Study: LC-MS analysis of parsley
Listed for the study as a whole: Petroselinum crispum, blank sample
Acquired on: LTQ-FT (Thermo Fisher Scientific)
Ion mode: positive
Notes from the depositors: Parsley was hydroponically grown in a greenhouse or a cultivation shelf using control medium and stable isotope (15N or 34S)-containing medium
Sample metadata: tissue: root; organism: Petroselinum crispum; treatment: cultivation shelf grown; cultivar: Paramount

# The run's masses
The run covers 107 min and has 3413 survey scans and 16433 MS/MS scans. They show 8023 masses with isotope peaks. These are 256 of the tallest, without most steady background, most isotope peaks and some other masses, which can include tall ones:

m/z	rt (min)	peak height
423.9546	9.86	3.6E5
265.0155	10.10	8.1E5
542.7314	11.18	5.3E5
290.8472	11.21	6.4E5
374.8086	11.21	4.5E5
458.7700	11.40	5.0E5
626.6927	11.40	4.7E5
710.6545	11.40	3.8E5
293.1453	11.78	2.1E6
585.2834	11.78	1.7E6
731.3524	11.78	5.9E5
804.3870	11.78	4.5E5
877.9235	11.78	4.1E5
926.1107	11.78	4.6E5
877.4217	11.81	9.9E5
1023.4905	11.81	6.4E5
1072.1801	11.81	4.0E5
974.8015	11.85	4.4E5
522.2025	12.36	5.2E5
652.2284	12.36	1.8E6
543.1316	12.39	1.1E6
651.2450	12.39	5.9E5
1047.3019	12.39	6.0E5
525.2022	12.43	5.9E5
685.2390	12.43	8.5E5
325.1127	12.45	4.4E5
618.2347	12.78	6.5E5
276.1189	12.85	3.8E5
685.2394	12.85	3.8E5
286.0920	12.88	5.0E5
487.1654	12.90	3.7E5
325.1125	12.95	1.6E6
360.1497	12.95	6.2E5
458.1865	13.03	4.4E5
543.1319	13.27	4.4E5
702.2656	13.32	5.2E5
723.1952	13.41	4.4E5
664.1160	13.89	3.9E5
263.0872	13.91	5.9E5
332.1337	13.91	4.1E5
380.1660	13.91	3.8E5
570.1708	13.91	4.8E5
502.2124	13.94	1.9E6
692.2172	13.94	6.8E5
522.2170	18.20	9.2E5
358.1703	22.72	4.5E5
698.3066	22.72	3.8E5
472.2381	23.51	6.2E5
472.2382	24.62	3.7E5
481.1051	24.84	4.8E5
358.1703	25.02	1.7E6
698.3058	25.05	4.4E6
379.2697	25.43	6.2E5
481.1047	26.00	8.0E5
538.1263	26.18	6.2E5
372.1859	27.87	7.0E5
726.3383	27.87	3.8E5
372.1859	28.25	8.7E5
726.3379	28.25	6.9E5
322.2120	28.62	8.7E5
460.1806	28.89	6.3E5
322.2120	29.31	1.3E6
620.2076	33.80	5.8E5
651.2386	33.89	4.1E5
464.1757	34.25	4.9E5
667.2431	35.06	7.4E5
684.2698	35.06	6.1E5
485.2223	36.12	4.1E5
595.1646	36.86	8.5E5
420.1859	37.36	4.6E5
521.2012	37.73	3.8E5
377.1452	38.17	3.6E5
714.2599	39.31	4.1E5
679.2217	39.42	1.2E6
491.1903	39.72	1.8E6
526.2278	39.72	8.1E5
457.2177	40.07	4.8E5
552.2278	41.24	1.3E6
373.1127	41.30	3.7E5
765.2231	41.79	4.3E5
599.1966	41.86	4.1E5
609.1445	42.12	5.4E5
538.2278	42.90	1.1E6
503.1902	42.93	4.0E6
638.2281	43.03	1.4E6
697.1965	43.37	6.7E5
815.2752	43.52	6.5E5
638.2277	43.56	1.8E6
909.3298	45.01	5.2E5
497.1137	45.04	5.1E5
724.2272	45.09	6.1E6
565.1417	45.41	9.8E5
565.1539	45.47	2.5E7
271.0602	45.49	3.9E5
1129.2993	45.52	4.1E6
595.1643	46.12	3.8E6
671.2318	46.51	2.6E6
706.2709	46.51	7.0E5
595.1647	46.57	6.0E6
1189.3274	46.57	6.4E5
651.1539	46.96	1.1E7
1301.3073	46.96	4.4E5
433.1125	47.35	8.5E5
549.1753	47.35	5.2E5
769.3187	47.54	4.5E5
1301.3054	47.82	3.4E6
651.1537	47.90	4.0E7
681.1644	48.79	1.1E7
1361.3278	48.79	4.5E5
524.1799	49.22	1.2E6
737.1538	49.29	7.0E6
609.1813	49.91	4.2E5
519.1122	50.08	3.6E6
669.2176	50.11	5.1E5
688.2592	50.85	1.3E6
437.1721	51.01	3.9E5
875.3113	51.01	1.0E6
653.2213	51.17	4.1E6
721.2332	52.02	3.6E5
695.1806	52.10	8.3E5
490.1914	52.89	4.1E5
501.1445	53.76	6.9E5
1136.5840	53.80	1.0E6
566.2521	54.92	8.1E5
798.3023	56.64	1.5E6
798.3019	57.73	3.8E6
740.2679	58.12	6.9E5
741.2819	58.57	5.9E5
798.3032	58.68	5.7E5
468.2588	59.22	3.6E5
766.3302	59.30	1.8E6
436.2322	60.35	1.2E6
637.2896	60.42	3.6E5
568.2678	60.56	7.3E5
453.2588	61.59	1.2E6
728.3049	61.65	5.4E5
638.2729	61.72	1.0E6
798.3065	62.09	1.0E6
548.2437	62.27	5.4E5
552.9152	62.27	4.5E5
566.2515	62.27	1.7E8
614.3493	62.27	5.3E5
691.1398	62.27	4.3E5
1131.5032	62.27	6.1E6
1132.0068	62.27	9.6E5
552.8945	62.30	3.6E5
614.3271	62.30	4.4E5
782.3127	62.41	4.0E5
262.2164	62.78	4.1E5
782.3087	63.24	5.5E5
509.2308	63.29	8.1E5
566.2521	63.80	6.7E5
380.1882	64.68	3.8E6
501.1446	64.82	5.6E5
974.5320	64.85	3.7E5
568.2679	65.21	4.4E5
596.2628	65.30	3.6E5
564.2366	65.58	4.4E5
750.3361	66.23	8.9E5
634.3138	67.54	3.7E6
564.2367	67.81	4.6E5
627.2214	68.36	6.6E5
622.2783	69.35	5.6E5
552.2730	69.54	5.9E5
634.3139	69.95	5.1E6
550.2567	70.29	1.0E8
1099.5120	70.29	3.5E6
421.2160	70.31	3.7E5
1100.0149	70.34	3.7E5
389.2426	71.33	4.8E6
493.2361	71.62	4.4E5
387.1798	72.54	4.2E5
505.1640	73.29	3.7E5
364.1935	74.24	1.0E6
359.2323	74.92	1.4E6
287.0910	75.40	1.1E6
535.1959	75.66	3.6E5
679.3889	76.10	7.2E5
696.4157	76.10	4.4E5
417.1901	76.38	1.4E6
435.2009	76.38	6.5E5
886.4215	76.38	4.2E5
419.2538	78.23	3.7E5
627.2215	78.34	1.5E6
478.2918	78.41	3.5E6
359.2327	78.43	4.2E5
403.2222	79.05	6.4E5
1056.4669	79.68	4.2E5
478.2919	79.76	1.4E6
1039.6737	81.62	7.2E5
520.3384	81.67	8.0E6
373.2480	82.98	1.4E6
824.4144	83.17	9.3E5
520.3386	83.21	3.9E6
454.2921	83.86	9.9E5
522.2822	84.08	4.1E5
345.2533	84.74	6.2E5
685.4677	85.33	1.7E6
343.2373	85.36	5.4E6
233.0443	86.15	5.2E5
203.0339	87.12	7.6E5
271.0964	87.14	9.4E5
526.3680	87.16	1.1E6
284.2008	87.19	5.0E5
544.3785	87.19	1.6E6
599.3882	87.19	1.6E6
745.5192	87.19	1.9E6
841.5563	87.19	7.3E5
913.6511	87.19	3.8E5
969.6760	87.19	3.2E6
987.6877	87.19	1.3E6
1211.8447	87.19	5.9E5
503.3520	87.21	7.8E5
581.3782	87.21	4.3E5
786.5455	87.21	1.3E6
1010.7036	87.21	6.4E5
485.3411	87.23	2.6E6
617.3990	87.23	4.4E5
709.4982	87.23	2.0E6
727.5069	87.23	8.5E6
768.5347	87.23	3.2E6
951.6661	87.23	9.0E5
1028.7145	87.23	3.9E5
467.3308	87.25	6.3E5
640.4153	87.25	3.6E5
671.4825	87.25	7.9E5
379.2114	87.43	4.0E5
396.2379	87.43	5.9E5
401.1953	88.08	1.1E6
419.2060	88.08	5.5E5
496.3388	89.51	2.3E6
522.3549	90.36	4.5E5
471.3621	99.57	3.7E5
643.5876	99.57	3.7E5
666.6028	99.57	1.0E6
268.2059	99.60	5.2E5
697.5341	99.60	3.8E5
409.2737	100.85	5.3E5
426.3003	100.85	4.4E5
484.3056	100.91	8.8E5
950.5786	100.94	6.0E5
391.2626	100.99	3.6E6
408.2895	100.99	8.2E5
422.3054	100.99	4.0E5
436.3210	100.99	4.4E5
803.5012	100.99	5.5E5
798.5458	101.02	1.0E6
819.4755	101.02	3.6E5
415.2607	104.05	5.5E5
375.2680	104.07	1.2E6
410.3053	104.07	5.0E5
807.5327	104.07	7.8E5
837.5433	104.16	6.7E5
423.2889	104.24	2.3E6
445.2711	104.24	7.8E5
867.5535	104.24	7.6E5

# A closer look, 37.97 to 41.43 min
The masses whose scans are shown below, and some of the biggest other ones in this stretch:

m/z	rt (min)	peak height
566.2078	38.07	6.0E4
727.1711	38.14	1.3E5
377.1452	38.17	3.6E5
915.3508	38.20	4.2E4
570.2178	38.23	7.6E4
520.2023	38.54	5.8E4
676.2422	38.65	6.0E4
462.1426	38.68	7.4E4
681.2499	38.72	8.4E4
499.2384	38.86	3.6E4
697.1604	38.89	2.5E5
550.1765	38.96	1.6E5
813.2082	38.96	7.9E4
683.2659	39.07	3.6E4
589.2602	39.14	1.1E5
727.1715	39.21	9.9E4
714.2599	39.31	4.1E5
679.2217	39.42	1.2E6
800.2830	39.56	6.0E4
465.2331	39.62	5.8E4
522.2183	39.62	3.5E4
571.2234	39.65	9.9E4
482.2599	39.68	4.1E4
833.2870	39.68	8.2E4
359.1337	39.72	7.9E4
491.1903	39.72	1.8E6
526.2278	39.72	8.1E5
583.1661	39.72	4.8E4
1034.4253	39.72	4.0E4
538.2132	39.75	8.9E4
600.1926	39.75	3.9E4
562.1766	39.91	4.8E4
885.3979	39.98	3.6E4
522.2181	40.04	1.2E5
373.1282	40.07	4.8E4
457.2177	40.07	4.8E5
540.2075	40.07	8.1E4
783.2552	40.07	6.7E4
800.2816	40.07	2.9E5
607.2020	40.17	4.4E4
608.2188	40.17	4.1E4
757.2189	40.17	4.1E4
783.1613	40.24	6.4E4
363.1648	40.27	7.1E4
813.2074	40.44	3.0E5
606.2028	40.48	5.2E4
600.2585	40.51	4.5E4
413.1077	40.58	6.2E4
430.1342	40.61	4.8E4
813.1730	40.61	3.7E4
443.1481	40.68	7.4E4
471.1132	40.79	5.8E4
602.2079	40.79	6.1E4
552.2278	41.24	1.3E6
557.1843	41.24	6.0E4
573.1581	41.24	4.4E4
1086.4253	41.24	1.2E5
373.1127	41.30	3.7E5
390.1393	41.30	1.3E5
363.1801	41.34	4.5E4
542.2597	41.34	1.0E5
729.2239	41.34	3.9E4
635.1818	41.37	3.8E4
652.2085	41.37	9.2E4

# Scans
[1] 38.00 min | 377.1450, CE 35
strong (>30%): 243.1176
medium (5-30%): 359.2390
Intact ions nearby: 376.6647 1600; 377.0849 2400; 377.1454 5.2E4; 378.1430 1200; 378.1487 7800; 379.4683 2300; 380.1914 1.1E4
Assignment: Ion formula probably C17H21N4O6+. A better scan would help confirm this. Some main peaks are unassigned, so the spectrum may be mixed.

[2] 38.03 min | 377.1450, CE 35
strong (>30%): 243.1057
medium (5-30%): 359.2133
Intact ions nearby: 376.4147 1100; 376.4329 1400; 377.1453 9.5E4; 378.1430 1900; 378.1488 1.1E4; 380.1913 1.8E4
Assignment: Ion formula probably C17H21N4O6+. A better scan would help confirm this. Some main peaks are unassigned, so the spectrum may be mixed.

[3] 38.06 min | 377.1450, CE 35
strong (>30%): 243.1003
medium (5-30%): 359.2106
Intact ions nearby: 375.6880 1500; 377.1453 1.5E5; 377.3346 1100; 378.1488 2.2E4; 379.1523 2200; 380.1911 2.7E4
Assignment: Tentatively Riboflavin, Cc1cc2nc3c(=O)[nH]c(=O)nc-3n(CC(O)C(O)C(O)CO)c2cc1C (C17H20N4O6, [M+H]+). A better scan would help confirm this.
Candidates for C17H20N4O6 [M+H]+, with the chance of each: 60% Riboflavin, Cc1cc2nc3c(=O)[nH]c(=O)nc-3n(CC(O)C(O)C(O)CO)c2cc1C; 40% none of these
Peak formulas, by exact mass: 243.1003 C13H13N3O2+•

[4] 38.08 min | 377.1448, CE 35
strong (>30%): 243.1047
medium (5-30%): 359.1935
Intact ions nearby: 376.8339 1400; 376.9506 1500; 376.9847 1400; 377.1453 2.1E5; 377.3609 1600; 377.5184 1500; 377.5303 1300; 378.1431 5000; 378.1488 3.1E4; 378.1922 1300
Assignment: Ion formula probably C17H21N4O6+. A better scan would help confirm this. Some main peaks are unassigned, so the spectrum may be mixed.

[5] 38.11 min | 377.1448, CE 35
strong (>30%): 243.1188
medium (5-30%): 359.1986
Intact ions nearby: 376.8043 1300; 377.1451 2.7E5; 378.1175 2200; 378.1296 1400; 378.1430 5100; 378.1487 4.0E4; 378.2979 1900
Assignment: Ion formula probably C17H21N4O6+. A better scan would help confirm this. Some main peaks are unassigned, so the spectrum may be mixed.

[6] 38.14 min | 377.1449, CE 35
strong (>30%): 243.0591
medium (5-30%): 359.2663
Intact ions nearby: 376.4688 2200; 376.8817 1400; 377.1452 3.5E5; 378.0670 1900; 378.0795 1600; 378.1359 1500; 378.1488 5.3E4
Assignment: Ion formula probably C17H21N4O6+. A better scan would help confirm this.

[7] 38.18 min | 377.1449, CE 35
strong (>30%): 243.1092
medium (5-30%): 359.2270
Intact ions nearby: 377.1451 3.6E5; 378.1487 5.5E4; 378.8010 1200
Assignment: Ion formula probably C17H21N4O6+. A better scan would help confirm this.
Candidates for C17H20N4O6 [M+H]+, with the chance of each: 21% Riboflavin, Cc1cc2nc3c(=O)[nH]c(=O)nc-3n(CC(O)C(O)C(O)CO)c2cc1C; 79% none of these
Peak formulas, by exact mass: 243.1092 C9H15N4O4+

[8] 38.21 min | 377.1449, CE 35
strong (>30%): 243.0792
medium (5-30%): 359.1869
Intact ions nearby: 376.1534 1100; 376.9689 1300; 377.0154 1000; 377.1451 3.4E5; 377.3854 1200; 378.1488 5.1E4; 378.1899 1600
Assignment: Ion formula probably C17H21N4O6+. A better scan would help confirm this.
Candidates for C17H20N4O6 [M+H]+, with the chance of each: 21% Riboflavin, Cc1cc2nc3c(=O)[nH]c(=O)nc-3n(CC(O)C(O)C(O)CO)c2cc1C; 79% none of these
Peak formulas, by exact mass: 243.0792 C16H9N3+•

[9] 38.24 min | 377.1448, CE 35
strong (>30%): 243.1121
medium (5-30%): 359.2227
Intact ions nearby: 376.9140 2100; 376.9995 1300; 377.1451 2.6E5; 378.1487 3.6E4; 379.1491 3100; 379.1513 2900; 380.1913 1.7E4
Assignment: Ion formula probably C17H21N4O6+. A better scan would help confirm this.
Candidates for C17H20N4O6 [M+H]+, with the chance of each: 21% Riboflavin, Cc1cc2nc3c(=O)[nH]c(=O)nc-3n(CC(O)C(O)C(O)CO)c2cc1C; 79% none of these
Peak formulas, by exact mass: 243.1121 C14H15N2O2+

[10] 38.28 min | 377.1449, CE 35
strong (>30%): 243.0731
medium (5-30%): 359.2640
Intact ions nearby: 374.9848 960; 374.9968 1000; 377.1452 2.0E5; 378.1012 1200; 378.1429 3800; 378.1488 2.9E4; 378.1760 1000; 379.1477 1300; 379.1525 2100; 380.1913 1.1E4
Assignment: Ion formula probably C17H21N4O6+. A better scan would help confirm this.
Candidates for C17H20N4O6 [M+H]+, with the chance of each: 21% Riboflavin, Cc1cc2nc3c(=O)[nH]c(=O)nc-3n(CC(O)C(O)C(O)CO)c2cc1C; 79% none of these
Peak formulas, by exact mass: 243.0731 C8H11N4O5+

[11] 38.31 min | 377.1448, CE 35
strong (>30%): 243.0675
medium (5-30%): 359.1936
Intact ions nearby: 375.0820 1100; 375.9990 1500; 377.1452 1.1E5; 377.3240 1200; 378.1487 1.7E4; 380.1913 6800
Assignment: Ion formula probably C17H21N4O6+. A better scan would help confirm this.
Candidates for C17H20N4O6 [M+H]+, with the chance of each: 21% Riboflavin, Cc1cc2nc3c(=O)[nH]c(=O)nc-3n(CC(O)C(O)C(O)CO)c2cc1C; 79% none of these

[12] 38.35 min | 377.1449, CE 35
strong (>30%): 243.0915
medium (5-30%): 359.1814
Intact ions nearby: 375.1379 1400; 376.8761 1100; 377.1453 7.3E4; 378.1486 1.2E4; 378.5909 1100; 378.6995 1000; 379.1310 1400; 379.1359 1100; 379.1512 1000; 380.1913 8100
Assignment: Ion formula probably C17H21N4O6+. A better scan would help confirm this. Some main peaks are unassigned, so the spectrum may be mixed.

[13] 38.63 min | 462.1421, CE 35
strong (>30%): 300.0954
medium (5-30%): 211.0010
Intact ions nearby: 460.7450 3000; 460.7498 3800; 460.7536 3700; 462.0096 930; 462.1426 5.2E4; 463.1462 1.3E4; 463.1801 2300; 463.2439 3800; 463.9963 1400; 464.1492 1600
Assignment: Not annotated.

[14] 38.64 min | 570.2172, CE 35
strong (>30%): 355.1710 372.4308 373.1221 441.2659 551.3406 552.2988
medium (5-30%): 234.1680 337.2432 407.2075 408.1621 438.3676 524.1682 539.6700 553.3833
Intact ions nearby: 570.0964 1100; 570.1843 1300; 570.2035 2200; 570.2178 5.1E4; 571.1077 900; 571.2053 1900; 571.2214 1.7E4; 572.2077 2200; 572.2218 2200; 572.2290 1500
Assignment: Ion formula probably C26H36NO13+. Some main peaks are unassigned, so the spectrum may be mixed.

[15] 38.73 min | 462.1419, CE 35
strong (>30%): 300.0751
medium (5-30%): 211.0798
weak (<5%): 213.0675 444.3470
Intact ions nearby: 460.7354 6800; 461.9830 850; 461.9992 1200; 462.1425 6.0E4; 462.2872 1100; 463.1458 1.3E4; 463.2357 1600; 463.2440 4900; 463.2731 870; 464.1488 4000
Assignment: Candidate ion formulas, none certain: C21H25N3O7P+, score 0.20; C17H31NNaO8P2+, score 0.09.

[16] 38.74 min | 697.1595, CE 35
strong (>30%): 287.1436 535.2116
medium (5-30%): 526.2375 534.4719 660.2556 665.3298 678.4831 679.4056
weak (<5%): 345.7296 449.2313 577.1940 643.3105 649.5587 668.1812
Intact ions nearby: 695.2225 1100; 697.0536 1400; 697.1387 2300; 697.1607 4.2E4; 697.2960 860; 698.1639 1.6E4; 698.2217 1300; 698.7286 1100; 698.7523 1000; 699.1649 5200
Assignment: Ion formula probably C30H33O19+. A better scan would help confirm this. Some main peaks are unassigned, so the spectrum may be mixed.

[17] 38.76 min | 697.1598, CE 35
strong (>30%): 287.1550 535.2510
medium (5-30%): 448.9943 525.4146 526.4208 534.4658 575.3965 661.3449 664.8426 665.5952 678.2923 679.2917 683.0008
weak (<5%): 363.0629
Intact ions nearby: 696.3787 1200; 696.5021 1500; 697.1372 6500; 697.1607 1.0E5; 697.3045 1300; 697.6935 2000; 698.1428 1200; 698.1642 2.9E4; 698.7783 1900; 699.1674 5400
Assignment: Ion formula probably C30H33O19+. A better scan would help confirm this. Some main peaks are unassigned, so the spectrum may be mixed.

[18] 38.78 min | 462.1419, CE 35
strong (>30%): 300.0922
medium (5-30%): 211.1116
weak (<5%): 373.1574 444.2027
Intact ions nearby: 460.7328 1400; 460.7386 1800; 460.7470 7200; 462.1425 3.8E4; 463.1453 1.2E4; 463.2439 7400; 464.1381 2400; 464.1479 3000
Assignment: Candidate ion formulas, none certain: C19H28NO10S+, score 0.09.

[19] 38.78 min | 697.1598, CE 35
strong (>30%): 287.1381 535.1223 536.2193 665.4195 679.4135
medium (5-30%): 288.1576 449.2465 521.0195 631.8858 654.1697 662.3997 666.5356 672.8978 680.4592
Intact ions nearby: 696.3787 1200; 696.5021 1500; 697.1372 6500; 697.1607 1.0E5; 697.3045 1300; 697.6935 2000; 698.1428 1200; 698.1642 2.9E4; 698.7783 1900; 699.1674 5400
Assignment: Ion formula probably C30H33O19+. A better scan would help confirm this. Some main peaks are unassigned, so the spectrum may be mixed.

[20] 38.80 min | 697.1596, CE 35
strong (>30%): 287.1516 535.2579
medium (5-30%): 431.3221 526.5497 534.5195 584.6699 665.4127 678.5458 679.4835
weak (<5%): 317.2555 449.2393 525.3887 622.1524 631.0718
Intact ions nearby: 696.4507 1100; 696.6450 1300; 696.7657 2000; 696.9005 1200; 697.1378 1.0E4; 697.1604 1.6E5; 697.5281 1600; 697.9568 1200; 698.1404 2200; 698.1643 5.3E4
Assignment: Ion formula probably C30H33O19+. A better scan would help confirm this. Some main peaks are unassigned, so the spectrum may be mixed.

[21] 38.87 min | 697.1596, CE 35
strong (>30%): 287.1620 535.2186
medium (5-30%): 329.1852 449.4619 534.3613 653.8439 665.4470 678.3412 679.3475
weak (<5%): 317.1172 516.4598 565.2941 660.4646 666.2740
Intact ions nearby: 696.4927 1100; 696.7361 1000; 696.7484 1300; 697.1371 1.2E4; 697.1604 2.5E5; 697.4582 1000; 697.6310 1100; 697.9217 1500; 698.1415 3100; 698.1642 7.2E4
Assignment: Ion formula probably C30H33O19+. A better scan would help confirm this. Some main peaks are unassigned, so the spectrum may be mixed.

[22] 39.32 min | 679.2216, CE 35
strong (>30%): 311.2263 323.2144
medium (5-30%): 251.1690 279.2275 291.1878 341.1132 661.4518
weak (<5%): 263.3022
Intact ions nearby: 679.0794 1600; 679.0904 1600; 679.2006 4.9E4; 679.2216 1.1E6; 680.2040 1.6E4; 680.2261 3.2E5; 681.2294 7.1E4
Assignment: Ion formula probably C30H40NaO16+. A better scan would help confirm this. Some main peaks are unassigned, so the spectrum may be mixed.

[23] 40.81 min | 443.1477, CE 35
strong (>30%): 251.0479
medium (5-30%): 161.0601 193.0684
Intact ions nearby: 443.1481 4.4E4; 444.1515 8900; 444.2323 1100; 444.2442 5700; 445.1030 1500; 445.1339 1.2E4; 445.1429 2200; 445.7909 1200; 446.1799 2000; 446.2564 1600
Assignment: Candidate ion formulas, none certain: C19H27N2O8S+, score 0.36.

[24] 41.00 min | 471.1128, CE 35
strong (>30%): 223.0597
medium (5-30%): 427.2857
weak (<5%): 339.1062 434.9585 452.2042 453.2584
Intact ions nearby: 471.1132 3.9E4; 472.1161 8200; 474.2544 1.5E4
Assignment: Ion formula probably C20H23O13+.
Peak formulas, by exact mass: 223.0597 C11H11O5+

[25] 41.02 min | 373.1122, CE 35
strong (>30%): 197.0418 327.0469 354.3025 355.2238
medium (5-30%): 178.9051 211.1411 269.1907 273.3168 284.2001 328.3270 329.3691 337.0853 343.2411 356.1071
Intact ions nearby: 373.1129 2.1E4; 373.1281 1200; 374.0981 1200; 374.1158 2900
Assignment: No annotation.

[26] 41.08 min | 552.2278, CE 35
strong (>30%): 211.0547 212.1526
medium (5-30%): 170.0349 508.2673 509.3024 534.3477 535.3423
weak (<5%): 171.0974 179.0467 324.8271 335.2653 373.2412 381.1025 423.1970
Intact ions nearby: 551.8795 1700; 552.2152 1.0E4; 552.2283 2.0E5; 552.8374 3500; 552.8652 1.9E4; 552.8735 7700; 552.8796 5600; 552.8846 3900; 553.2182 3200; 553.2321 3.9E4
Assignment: Ion formula probably C23H38NO14+.

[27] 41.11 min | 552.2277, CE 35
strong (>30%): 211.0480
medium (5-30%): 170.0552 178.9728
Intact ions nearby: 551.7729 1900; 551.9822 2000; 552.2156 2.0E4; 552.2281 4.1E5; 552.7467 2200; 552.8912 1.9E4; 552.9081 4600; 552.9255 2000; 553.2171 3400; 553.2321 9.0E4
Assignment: Candidate ion formulas, none certain: C20H40N3NaO11P+, score 0.19.

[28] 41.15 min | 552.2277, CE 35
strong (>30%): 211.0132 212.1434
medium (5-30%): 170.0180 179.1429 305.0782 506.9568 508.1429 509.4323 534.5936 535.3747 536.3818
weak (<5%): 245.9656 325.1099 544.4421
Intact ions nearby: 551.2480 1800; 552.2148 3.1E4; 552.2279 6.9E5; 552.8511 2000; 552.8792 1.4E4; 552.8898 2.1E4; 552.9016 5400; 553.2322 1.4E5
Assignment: Candidate ion formulas, none certain: C20H40N3NaO11P+, score 0.09.

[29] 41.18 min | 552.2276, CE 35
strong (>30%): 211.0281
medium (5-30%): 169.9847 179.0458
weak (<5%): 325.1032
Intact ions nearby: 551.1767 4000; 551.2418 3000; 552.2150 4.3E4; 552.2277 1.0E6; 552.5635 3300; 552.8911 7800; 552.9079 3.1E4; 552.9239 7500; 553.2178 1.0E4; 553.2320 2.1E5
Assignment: Candidate ion formulas, none certain: C20H40N3NaO11P+, score 0.25.

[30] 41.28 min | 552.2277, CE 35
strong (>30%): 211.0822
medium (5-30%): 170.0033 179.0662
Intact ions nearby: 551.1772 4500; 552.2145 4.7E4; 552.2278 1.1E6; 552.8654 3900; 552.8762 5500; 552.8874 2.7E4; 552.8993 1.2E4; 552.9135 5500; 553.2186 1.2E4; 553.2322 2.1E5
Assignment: Unassigned.

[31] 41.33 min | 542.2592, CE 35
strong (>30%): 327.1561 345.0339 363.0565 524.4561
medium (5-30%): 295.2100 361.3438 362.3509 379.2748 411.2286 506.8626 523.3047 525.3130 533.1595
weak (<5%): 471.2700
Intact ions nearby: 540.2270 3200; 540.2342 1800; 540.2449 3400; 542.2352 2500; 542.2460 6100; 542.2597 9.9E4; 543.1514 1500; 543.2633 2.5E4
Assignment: Ion formula probably C26H40NO11+. Some main peaks are unassigned, so the spectrum may be mixed.

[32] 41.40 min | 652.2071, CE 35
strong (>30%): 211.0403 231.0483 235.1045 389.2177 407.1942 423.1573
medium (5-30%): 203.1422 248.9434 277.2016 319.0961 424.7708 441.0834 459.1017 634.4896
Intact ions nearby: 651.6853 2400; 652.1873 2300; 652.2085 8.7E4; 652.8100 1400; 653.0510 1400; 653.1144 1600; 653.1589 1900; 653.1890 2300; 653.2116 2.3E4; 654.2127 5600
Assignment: Not annotated.

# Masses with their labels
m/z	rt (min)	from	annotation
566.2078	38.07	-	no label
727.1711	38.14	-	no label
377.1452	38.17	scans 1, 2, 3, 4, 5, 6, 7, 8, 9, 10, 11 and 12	tentatively Riboflavin, C17H20N4O6 [M+H]+
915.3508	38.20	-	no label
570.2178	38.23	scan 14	tentatively C26H36NO13+ (the spectrum may be mixed)
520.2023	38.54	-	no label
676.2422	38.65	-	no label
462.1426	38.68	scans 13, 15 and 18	no label
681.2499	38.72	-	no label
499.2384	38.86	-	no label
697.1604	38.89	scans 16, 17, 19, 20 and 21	tentatively C30H33O19+ (the spectrum may be mixed)
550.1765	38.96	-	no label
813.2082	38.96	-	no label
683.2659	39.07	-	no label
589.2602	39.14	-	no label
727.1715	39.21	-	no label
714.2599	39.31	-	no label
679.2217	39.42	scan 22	tentatively C30H40NaO16+ (the spectrum may be mixed)
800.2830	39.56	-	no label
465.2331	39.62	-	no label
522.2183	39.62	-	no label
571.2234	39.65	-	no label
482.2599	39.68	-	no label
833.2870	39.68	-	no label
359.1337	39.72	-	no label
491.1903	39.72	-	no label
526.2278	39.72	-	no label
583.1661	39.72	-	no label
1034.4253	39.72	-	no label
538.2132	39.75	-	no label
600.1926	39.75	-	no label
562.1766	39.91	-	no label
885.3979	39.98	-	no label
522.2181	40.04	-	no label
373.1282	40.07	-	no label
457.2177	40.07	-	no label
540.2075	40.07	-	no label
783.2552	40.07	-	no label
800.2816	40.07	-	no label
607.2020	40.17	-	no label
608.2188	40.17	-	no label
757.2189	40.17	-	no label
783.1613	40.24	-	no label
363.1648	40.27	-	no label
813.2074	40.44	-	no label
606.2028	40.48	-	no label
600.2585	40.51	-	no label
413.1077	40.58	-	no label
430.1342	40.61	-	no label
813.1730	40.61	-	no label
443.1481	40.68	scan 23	no label
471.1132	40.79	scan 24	tentatively C20H23O13+
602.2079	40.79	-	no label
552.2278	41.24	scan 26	tentatively C23H38NO14+, which with 557.1843, 573.1581 and 1086.4253 fits [M+NH4]+ of C23H34O14
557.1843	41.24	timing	probably [M+Na]+ of the molecule that gives 552.2278 (tentatively C23H34O14)
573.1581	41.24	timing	probably [M+K]+ of the molecule that gives 552.2278 (tentatively C23H34O14)
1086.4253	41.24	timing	probably [2M+NH4]+ of the molecule that gives 552.2278 (tentatively C23H34O14)
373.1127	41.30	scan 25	no label
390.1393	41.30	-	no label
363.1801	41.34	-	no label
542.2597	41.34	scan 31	tentatively C26H40NO11+ (the spectrum may be mixed)
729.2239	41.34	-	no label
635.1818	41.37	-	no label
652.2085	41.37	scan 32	no label

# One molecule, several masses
- At 41.24 min, 4 masses probably come from one molecule, C23H34O14: 552.2278 [M+NH4]+, 557.1843 [M+Na]+, 573.1581 [M+K]+ and 1086.4253 [2M+NH4]+.